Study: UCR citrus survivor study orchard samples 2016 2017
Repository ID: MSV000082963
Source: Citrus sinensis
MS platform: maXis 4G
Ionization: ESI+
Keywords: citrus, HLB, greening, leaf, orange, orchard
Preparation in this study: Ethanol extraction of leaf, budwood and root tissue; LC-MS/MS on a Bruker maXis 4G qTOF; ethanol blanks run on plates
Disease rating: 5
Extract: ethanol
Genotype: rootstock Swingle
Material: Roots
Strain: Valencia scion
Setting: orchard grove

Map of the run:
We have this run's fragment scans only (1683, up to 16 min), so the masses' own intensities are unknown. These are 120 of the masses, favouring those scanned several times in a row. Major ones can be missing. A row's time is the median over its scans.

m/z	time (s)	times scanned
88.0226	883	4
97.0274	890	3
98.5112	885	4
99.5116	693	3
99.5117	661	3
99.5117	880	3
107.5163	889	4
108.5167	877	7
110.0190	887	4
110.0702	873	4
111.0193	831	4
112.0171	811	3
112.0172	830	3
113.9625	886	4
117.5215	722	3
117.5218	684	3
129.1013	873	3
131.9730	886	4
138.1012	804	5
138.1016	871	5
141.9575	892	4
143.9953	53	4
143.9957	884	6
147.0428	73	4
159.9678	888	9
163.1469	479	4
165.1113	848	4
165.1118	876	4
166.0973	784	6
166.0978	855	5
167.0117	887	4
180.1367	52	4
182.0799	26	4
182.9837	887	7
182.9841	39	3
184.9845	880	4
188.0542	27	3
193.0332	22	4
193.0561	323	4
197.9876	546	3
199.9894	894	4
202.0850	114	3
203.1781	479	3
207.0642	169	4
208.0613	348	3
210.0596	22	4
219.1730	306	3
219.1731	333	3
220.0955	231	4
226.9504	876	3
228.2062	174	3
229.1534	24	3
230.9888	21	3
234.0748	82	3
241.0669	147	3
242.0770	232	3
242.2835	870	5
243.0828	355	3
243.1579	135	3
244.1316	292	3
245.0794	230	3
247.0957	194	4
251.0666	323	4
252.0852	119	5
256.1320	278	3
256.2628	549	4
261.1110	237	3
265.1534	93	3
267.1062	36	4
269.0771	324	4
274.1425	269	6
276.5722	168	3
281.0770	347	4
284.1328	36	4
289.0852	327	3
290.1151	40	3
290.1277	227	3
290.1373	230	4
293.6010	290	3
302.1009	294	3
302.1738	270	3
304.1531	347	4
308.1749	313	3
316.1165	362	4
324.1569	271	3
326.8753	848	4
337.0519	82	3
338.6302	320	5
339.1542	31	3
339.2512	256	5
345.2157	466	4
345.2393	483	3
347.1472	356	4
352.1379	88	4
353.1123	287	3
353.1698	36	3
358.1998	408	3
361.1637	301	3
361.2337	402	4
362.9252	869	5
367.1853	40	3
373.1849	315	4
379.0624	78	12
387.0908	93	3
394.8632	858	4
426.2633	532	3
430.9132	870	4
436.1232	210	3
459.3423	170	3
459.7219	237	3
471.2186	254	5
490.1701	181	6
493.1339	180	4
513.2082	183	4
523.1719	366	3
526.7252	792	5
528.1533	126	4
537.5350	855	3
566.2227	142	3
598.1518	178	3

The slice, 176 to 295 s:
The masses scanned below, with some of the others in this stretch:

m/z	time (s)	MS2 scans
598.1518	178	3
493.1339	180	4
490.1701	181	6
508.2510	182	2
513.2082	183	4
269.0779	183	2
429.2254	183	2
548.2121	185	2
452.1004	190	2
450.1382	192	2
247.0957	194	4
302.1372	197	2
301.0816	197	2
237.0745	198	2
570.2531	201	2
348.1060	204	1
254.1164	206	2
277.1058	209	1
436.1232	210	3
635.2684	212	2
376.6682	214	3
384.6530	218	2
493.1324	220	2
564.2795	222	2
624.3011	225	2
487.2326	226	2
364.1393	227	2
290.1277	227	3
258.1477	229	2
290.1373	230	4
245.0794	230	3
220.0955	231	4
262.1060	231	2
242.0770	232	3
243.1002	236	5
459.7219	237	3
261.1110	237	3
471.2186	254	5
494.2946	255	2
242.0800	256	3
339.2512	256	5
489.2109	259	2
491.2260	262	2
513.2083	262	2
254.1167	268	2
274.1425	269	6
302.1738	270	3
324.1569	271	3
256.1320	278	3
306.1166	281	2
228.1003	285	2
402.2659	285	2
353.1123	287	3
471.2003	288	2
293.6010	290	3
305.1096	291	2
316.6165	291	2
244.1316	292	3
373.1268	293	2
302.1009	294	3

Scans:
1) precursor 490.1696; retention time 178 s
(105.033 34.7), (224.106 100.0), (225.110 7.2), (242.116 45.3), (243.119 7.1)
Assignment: Tentative composition C24H28NO10+.
Peaks:
  105.033 C7H5O+
  224.106 C15H14NO+
  242.116 C15H16NO2+

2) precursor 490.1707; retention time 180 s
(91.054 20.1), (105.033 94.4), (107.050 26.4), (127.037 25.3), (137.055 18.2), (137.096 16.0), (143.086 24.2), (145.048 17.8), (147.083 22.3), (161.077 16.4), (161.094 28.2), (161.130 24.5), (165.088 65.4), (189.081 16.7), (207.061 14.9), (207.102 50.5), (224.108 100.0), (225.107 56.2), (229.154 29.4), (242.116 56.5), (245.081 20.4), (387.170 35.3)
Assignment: Likely formula C24H27NO10 ([M+H]+, ion C24H28NO10+). This scan alone may not settle the call.
Peaks:
  91.054 C7H7+
  105.033 C7H5O+
  127.037 C6H7O3+
  137.096 C9H13O+
  145.048 C6H9O4+
  161.094 C11H13O+
  161.130 C12H17+
  165.088 C10H13O2+
  207.102 C12H15O3+
  242.116 C15H16NO2+
Chance of each structure for C24H27NO10 [M+H]+:
  O=C(O)CC(=O)OCC1OC(OC(CNC(=O)c2ccccc2)c2ccccc2)C(O)C(O)C1O (in silico) 14%
  not listed 86%

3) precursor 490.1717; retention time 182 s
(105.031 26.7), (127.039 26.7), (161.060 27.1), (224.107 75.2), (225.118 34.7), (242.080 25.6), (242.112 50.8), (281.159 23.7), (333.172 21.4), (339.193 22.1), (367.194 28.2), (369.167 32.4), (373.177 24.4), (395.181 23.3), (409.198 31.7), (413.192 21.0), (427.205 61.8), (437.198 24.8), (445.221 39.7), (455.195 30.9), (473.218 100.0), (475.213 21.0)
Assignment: Tentative composition C24H28NO10+. This scan alone may not settle the call.

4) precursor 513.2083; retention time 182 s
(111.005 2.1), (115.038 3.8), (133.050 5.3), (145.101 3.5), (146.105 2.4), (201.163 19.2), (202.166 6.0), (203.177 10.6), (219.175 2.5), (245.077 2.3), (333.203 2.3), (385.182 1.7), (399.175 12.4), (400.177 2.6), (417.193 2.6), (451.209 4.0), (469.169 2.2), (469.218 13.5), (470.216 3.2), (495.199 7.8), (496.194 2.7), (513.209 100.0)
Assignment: Tentative composition C26H34NaO9+.
Peaks:
  111.005 C3H4NaO3+
  115.038 C5H7O3+
  145.101 C11H13+
  201.163 C15H21+
  203.177 C15H23+
  451.209 C25H32NaO6+ (CH2O3 lost)
  469.218 C25H34NaO7+ (CO2 lost)
  495.199 C26H32NaO8+ (H2O lost)
  513.209 C26H34NaO9+ (precursor)

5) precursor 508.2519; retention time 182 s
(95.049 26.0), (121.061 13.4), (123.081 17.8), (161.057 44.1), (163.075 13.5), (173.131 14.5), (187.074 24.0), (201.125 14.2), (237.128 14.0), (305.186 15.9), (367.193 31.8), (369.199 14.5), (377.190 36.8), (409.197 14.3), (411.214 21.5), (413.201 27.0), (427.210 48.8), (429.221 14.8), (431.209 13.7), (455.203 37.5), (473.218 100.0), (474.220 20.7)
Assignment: Tentative composition C26H38NO9+.
Peaks:
  95.049 C6H7O+
  161.057 C10H9O2+
  163.075 C10H11O2+
  173.131 C13H17+
  187.074 C12H11O2+
  201.125 C14H17O+
  367.193 C16H31O9+
  377.190 C21H29O6+
  409.197 C25H29O5+
  411.214 C25H31O5+
  427.210 C25H31O6+
  429.221 C25H33O6+ (CH5NO3 lost)
  455.203 C26H31O7+ (2 H2O + NH3 lost)

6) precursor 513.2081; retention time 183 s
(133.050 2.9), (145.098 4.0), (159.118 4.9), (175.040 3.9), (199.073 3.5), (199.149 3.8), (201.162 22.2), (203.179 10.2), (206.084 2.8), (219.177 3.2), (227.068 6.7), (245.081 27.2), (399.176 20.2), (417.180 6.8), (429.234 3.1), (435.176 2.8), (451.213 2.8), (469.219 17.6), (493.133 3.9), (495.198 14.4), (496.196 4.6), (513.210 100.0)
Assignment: Tentative composition C26H34NaO9+.
Peaks:
  199.073 C13H11O2+
  201.162 C15H21+
  203.179 C15H23+
  469.219 C25H34NaO7+ (CO2 lost)
  495.198 C26H32NaO8+ (H2O lost)
  513.210 C26H34NaO9+ (precursor)

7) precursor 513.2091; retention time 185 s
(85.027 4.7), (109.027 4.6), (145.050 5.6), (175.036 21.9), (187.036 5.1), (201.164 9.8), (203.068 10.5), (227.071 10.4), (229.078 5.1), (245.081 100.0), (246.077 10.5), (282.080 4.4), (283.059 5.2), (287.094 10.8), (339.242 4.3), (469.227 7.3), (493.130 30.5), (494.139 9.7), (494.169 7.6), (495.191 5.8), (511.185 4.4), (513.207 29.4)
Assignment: Tentative composition C26H34NaO9+. This scan alone may not settle the call.
Peaks:
  85.027 C4H5O2+
  109.027 C6H5O2+
  187.036 C9H8NaO3+
  203.068 C12H11O3+
  245.081 C14H13O4+
  283.059 C16H11O5+
  495.191 C26H32NaO8+ (H2O lost)
  513.207 C26H34NaO9+ (precursor)

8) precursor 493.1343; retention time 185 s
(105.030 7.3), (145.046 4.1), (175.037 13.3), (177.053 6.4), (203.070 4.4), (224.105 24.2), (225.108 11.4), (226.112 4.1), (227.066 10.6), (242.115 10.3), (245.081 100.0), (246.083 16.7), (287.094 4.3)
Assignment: The ion is C23H25O12+.
Peaks:
  175.037 C10H7O3+
  177.053 C10H9O3+
  203.070 C12H11O3+
  245.081 C14H13O4+

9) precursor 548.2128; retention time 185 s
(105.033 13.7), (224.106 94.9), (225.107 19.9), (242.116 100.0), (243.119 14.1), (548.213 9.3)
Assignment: Tentative composition C27H34NO11+. This scan alone may not settle the call.
Peaks:
  105.033 C7H5O+
  224.106 C15H14NO+
  242.116 C15H16NO2+
  548.213 C27H34NO11+ (precursor)
Chance of each structure for C27H33NO11 [M+H]+:
  C=Cc1ccc(C=Nc2ccc(OC3OC(CO)C(OC4OC(CO)C(O)C(O)C4O)C(O)C3O)cc2)cc1 12%
  not listed 88%

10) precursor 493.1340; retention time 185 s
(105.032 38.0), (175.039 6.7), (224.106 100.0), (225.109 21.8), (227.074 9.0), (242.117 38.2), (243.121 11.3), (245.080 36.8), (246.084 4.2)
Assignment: Tentative composition C23H25O12+. This scan alone may not settle the call.

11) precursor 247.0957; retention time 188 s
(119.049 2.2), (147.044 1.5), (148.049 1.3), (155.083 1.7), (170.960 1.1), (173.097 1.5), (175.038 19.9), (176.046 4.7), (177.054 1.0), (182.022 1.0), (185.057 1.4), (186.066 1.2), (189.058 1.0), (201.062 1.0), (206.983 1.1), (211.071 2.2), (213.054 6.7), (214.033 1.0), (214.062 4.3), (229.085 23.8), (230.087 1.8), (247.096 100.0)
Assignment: [M+H]+ of C14H14O4. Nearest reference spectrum Marmesin, c1cc(=O)oc2cc3c(cc12)CC(C(C)(C)O)O3; the fit is partial, so an isomer is as likely. Compound class: Phenylpropanoids and polyketides > Coumarins and derivatives.
Peaks:
  119.049 C8H7O+
  147.044 C9H7O2+
  155.083 C12H11+ (C2H4O4 lost)
  175.038 C10H7O3+ (C4H8O lost)
  177.054 C10H9O3+ (C4H6O lost)
  185.057 C12H9O2+ (C2H6O2 lost)
  213.054 C13H9O3+
  229.085 C14H13O3+ (H2O lost)
  247.096 C14H15O4+ (precursor)

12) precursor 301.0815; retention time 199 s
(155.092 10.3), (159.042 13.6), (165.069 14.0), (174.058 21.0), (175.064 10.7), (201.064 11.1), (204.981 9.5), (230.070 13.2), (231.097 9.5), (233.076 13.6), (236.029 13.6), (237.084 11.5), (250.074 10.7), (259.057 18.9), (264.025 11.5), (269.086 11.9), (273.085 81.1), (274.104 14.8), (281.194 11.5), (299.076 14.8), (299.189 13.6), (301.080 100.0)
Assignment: Neutral losses: CO to 273.085.

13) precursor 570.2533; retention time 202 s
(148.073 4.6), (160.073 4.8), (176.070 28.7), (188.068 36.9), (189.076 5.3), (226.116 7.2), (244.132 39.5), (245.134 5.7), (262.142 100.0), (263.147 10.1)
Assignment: Likely formula C27H39NO12 ([M+H]+, ion C27H40NO12+).
Peaks:
  148.073 C9H10NO+
  160.073 C10H10NO+
  176.070 C10H10NO2+
  188.068 C11H10NO2+
  189.076 C8H13O5+
  244.132 C15H18NO2+
  262.142 C15H20NO3+

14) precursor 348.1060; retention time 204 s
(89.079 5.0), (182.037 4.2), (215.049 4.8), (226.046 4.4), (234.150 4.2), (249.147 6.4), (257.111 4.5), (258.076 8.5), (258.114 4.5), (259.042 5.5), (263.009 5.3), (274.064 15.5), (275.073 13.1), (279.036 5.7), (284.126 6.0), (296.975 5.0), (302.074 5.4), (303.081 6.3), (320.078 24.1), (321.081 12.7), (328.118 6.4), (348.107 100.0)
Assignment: Neutral losses: CH3NO to 303.081.

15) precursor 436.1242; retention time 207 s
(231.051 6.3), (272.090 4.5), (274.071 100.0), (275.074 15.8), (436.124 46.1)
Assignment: Likely formula C20H21NO10 ([M+H]+, ion C20H22NO10+).
Peaks:
  272.090 C15H14NO4+
  274.071 C14H12NO5+
  436.124 C20H22NO10+ (precursor)

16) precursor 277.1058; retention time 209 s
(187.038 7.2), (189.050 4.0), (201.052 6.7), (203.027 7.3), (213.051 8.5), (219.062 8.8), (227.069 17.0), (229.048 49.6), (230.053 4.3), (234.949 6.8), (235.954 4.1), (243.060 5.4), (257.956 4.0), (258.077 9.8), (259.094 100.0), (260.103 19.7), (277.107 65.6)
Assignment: Likely formula C15H16O5 ([M+H]+, ion C15H17O5+).
Peaks:
  187.038 C11H7O3+ (C4H10O2 lost)
  201.052 C12H9O3+ (C3H8O2 lost)
  213.051 C13H9O3+
  219.062 C12H11O4+ (C3H6O lost)
  227.069 C14H11O3+
  229.048 C13H9O4+
  259.094 C15H15O4+ (H2O lost)
  277.107 C15H17O5+ (precursor)

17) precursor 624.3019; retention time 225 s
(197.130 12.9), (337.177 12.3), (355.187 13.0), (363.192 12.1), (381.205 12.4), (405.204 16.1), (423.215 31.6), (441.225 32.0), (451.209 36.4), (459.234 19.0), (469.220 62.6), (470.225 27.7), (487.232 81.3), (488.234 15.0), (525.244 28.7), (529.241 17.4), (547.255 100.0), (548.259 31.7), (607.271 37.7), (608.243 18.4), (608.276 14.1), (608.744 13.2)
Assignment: The ion is C31H46NO12+.
Peaks:
  197.130 C15H17+
  337.177 C22H25O3+
  355.187 C22H27O4+
  381.205 C24H29O4+
  441.225 C26H33O6+
  459.234 C26H35O7+
  525.244 C30H37O8+
  529.241 C29H37O9+
  607.271 C31H43O12+ (NH3 lost)

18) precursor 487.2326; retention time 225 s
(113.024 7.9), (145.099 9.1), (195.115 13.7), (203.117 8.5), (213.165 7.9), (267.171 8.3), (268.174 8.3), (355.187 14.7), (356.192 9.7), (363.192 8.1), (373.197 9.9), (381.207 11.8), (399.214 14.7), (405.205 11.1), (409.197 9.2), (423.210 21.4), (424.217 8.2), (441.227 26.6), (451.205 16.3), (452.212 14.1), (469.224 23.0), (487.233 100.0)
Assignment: The ion is C27H35O8+.
Peaks:
  145.099 C11H13+
  195.115 C15H15+
  267.171 C19H23O+
  355.187 C22H27O4+
  363.192 C24H27O3+
  373.197 C22H29O5+
  399.214 C24H31O5+ (C3H4O3 lost)
  405.205 C26H29O4+
  409.197 C25H29O5+ (C2H6O3 lost)
  423.210 C26H31O5+ (CH2O2 + H2O lost)
  441.227 C26H33O6+ (CH2O2 lost)
  451.205 C27H31O6+ (2 H2O lost)
  487.233 C27H35O8+ (precursor)

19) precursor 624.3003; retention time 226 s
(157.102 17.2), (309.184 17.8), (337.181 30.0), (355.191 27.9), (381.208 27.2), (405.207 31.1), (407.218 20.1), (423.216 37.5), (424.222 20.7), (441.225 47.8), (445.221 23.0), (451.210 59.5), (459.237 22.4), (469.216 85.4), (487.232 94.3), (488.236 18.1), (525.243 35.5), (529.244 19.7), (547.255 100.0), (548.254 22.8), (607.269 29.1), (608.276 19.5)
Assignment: The ion is C31H46NO12+.
Peaks:
  309.184 C21H25O2+
  337.181 C15H29O8+
  355.191 C15H31O9+
  381.208 C17H33O9+
  405.207 C19H33O9+
  423.216 C19H35O10+
  441.225 C26H33O6+
  451.210 C20H35O11+
  525.243 C30H37O8+
  607.269 C31H43O12+ (NH3 lost)

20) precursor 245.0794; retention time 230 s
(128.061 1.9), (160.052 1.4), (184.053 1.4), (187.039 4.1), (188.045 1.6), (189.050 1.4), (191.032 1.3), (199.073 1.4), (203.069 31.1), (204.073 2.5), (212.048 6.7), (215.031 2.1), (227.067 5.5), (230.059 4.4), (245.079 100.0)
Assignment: Likely formula C14H12O4 ([M+H]+, ion C14H13O4+).
Peaks:
  187.039 C11H7O3+ (C3H6O lost)
  191.032 C10H7O4+ (C4H6 lost)
  199.073 C13H11O2+ (CH2O2 lost)
  203.069 C12H11O3+ (C2H2O lost)
  215.031 C12H7O4+ (C2H6 lost)
  227.067 C14H11O3+ (H2O lost)
  245.079 C14H13O4+ (precursor)
Chance of each structure for C14H12O4 [M+H]+:
  7-methoxy-8-[(E)-3-oxobut-1-enyl]chromen-2-one, COc1ccc2ccc(=O)oc2c1C=CC(C)=O 6%
  Suberenone, COc1cc2oc(=O)ccc2cc1C=CC(C)=O 6%
  not listed 88%

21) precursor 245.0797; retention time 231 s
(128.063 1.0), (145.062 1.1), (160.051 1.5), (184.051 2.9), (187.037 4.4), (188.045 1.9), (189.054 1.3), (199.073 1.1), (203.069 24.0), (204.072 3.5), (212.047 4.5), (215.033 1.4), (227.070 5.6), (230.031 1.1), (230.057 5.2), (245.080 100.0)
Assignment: The ion is C14H13O4+.
Peaks:
  145.062 C10H9O+
  187.037 C11H7O3+ (C3H6O lost)
  189.054 C11H9O3+ (C3H4O lost)
  199.073 C13H11O2+ (CH2O2 lost)
  203.069 C12H11O3+ (C2H2O lost)
  215.033 C12H7O4+ (C2H6 lost)
  227.070 C14H11O3+ (H2O lost)
  245.080 C14H13O4+ (precursor)

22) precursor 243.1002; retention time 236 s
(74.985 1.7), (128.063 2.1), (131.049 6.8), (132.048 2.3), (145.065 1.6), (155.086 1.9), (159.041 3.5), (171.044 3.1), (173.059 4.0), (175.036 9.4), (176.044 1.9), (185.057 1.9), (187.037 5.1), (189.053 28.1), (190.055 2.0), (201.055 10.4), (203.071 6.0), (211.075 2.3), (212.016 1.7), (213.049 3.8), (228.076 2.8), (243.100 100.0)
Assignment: The ion is C15H15O3+. Class: Coumarins and derivatives.
Peaks:
  131.049 C9H7O+
  173.059 C11H9O2+ (C4H6O lost)
  175.036 C10H7O3+ (C5H8 lost)
  185.057 C12H9O2+ (C3H6O lost)
  187.037 C11H7O3+ (C4H8 lost)
  189.053 C11H9O3+ (C4H6 lost)
  211.075 C14H11O2+ (CH4O lost)
  243.100 C15H15O3+ (precursor)

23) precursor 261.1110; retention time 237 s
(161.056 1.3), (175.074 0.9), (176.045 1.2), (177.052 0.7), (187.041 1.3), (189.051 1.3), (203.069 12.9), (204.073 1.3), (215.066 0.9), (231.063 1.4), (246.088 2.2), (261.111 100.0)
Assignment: Likely formula C15H16O4 ([M+H]+, ion C15H17O4+).
Peaks:
  175.074 C11H11O2+ (C4H6O2 lost)
  177.052 C10H9O3+ (C5H8O lost)
  203.069 C12H11O3+ (C3H6O lost)
  231.063 C13H11O4+ (C2H6 lost)
  261.111 C15H17O4+ (precursor)
Chance of each structure for C15H16O4 [M+H]+:
  Suberenol, COc1cc2oc(=O)ccc2cc1C=CC(C)(C)O 22%
  not listed 78%

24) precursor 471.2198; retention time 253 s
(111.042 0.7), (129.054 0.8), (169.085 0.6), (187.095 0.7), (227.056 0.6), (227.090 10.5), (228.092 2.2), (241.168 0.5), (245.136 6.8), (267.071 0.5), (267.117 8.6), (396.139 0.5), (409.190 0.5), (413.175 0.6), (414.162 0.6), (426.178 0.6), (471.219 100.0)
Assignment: Likely formula C21H36O10 ([M+Na]+, ion C21H36NaO10+).
Peaks:
  129.054 C6H9O3+
  169.085 C9H13O3+
  187.095 C9H15O4+
  227.090 C11H15O5+
  245.136 C12H21O5+
  267.071 C9H15O9+
  267.117 C12H20NaO5+
  471.219 C21H36NaO10+ (precursor)

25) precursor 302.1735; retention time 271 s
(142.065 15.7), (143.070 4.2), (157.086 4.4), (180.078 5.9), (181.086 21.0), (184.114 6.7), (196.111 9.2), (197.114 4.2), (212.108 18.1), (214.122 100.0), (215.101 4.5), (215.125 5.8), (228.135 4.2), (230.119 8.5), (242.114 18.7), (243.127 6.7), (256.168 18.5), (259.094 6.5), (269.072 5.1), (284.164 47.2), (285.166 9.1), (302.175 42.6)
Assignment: Likely formula C18H23NO3 ([M+H]+, ion C18H24NO3+). Class: Indoles and derivatives.
Peaks:
  142.065 C10H8N+
  157.086 C8H13O3+
  196.111 C14H14N+
  214.122 C14H16NO+ (C4H8O2 lost)
  228.135 C15H18NO+ (C3H6O2 lost)
  242.114 C15H16NO2+ (C3H8O lost)
  256.168 C17H22NO+ (CH2O2 lost)
  284.164 C18H22NO2+ (H2O lost)
  302.175 C18H24NO3+ (precursor)

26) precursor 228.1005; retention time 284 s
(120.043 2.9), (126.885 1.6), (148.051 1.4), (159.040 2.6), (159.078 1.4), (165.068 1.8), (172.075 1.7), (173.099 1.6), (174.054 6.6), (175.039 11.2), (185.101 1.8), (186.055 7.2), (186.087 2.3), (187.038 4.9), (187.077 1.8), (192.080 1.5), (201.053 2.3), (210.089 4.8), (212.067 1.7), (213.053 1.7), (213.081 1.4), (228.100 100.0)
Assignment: Tentative composition C14H14NO2+.

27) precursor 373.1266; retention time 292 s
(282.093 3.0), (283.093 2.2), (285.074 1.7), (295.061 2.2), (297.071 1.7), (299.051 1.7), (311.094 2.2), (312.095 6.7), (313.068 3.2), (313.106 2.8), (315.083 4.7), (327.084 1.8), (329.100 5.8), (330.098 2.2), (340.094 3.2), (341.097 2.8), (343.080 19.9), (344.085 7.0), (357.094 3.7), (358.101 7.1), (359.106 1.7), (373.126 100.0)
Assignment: C20H20O7, [M+H]+: Sinensetin or an isomer (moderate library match). c1cc(-c2cc(=O)c3c(OC)c(OC)c(OC)cc3o2)cc(OC)c1OC The isomer Quercetin Pentamethyl Ether (COc1cc(OC)c2c(=O)c(OC)c(-c3ccc(OC)c(OC)c3)oc2c1) fits about as well.
Peaks:
  283.093 C17H15O4+ (C3H6O3 lost)
  297.071 C17H13O5+ (C3H8O2 lost)
  313.068 C17H13O6+ (C3H8O lost)
  315.083 C17H15O6+ (C3H6O lost)
  327.084 C18H15O6+ (C2H6O lost)
  329.100 C18H17O6+ (C2H4O lost)
  341.097 C19H17O6+ (CH4O lost)
  343.080 C18H15O7+ (C2H6 lost)
  357.094 C19H17O7+ (CH4 lost)
  373.126 C20H21O7+ (precursor)

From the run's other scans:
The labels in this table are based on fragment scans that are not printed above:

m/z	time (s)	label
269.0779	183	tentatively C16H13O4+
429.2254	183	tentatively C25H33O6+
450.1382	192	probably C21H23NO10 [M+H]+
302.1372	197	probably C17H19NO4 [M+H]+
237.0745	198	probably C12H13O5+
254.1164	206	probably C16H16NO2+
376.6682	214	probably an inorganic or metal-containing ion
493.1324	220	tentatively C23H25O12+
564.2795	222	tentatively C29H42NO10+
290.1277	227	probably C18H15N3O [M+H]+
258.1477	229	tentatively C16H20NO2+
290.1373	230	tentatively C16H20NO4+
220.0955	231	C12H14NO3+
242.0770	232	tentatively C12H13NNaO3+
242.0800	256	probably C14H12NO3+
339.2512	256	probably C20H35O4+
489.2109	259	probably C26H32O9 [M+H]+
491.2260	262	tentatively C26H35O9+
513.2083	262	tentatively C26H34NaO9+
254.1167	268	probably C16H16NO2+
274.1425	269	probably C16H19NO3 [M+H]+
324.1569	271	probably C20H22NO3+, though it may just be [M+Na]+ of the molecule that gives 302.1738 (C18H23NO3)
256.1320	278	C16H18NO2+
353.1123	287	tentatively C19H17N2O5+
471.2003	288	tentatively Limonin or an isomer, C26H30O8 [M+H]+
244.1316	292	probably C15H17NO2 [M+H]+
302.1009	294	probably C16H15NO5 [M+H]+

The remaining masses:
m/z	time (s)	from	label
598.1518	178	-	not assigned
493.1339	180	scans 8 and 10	C23H25O12+
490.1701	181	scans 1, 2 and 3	probably C24H27NO10 [M+H]+
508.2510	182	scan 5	tentatively C26H38NO9+
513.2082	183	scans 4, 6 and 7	tentatively C26H34NaO9+
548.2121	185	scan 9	tentatively C27H34NO11+
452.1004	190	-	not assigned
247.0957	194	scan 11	tentatively Marmesin or an isomer, C14H14O4 [M+H]+
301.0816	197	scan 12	not assigned
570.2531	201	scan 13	probably C27H39NO12 [M+H]+
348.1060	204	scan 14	not assigned
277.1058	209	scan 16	probably C15H16O5 [M+H]+
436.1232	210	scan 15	probably C20H21NO10 [M+H]+
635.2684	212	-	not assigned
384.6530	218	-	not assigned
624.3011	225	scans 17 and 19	C31H46NO12+
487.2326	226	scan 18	C27H35O8+
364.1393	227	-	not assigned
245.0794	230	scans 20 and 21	probably C14H12O4 [M+H]+
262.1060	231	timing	probably [M+NH4]+ of the molecule that gives 245.0794 (C14H12O4)
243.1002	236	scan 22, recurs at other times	C15H15O3+ (perhaps background, or a peak's tail)
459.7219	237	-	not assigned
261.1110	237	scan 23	probably C15H16O4 [M+H]+
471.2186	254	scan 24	probably C21H36O10 [M+Na]+
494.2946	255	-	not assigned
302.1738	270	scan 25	probably C18H23NO3 [M+H]+
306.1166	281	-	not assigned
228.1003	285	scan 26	tentatively C14H14NO2+
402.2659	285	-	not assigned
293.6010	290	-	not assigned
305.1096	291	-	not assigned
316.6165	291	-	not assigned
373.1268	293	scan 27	tentatively Sinensetin or an isomer, C20H20O7 [M+H]+

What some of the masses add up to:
- At 230 s, 2 masses probably come from one molecule, C14H12O4: 245.0794 [M+H]+ and 262.1060 [M+NH4]+.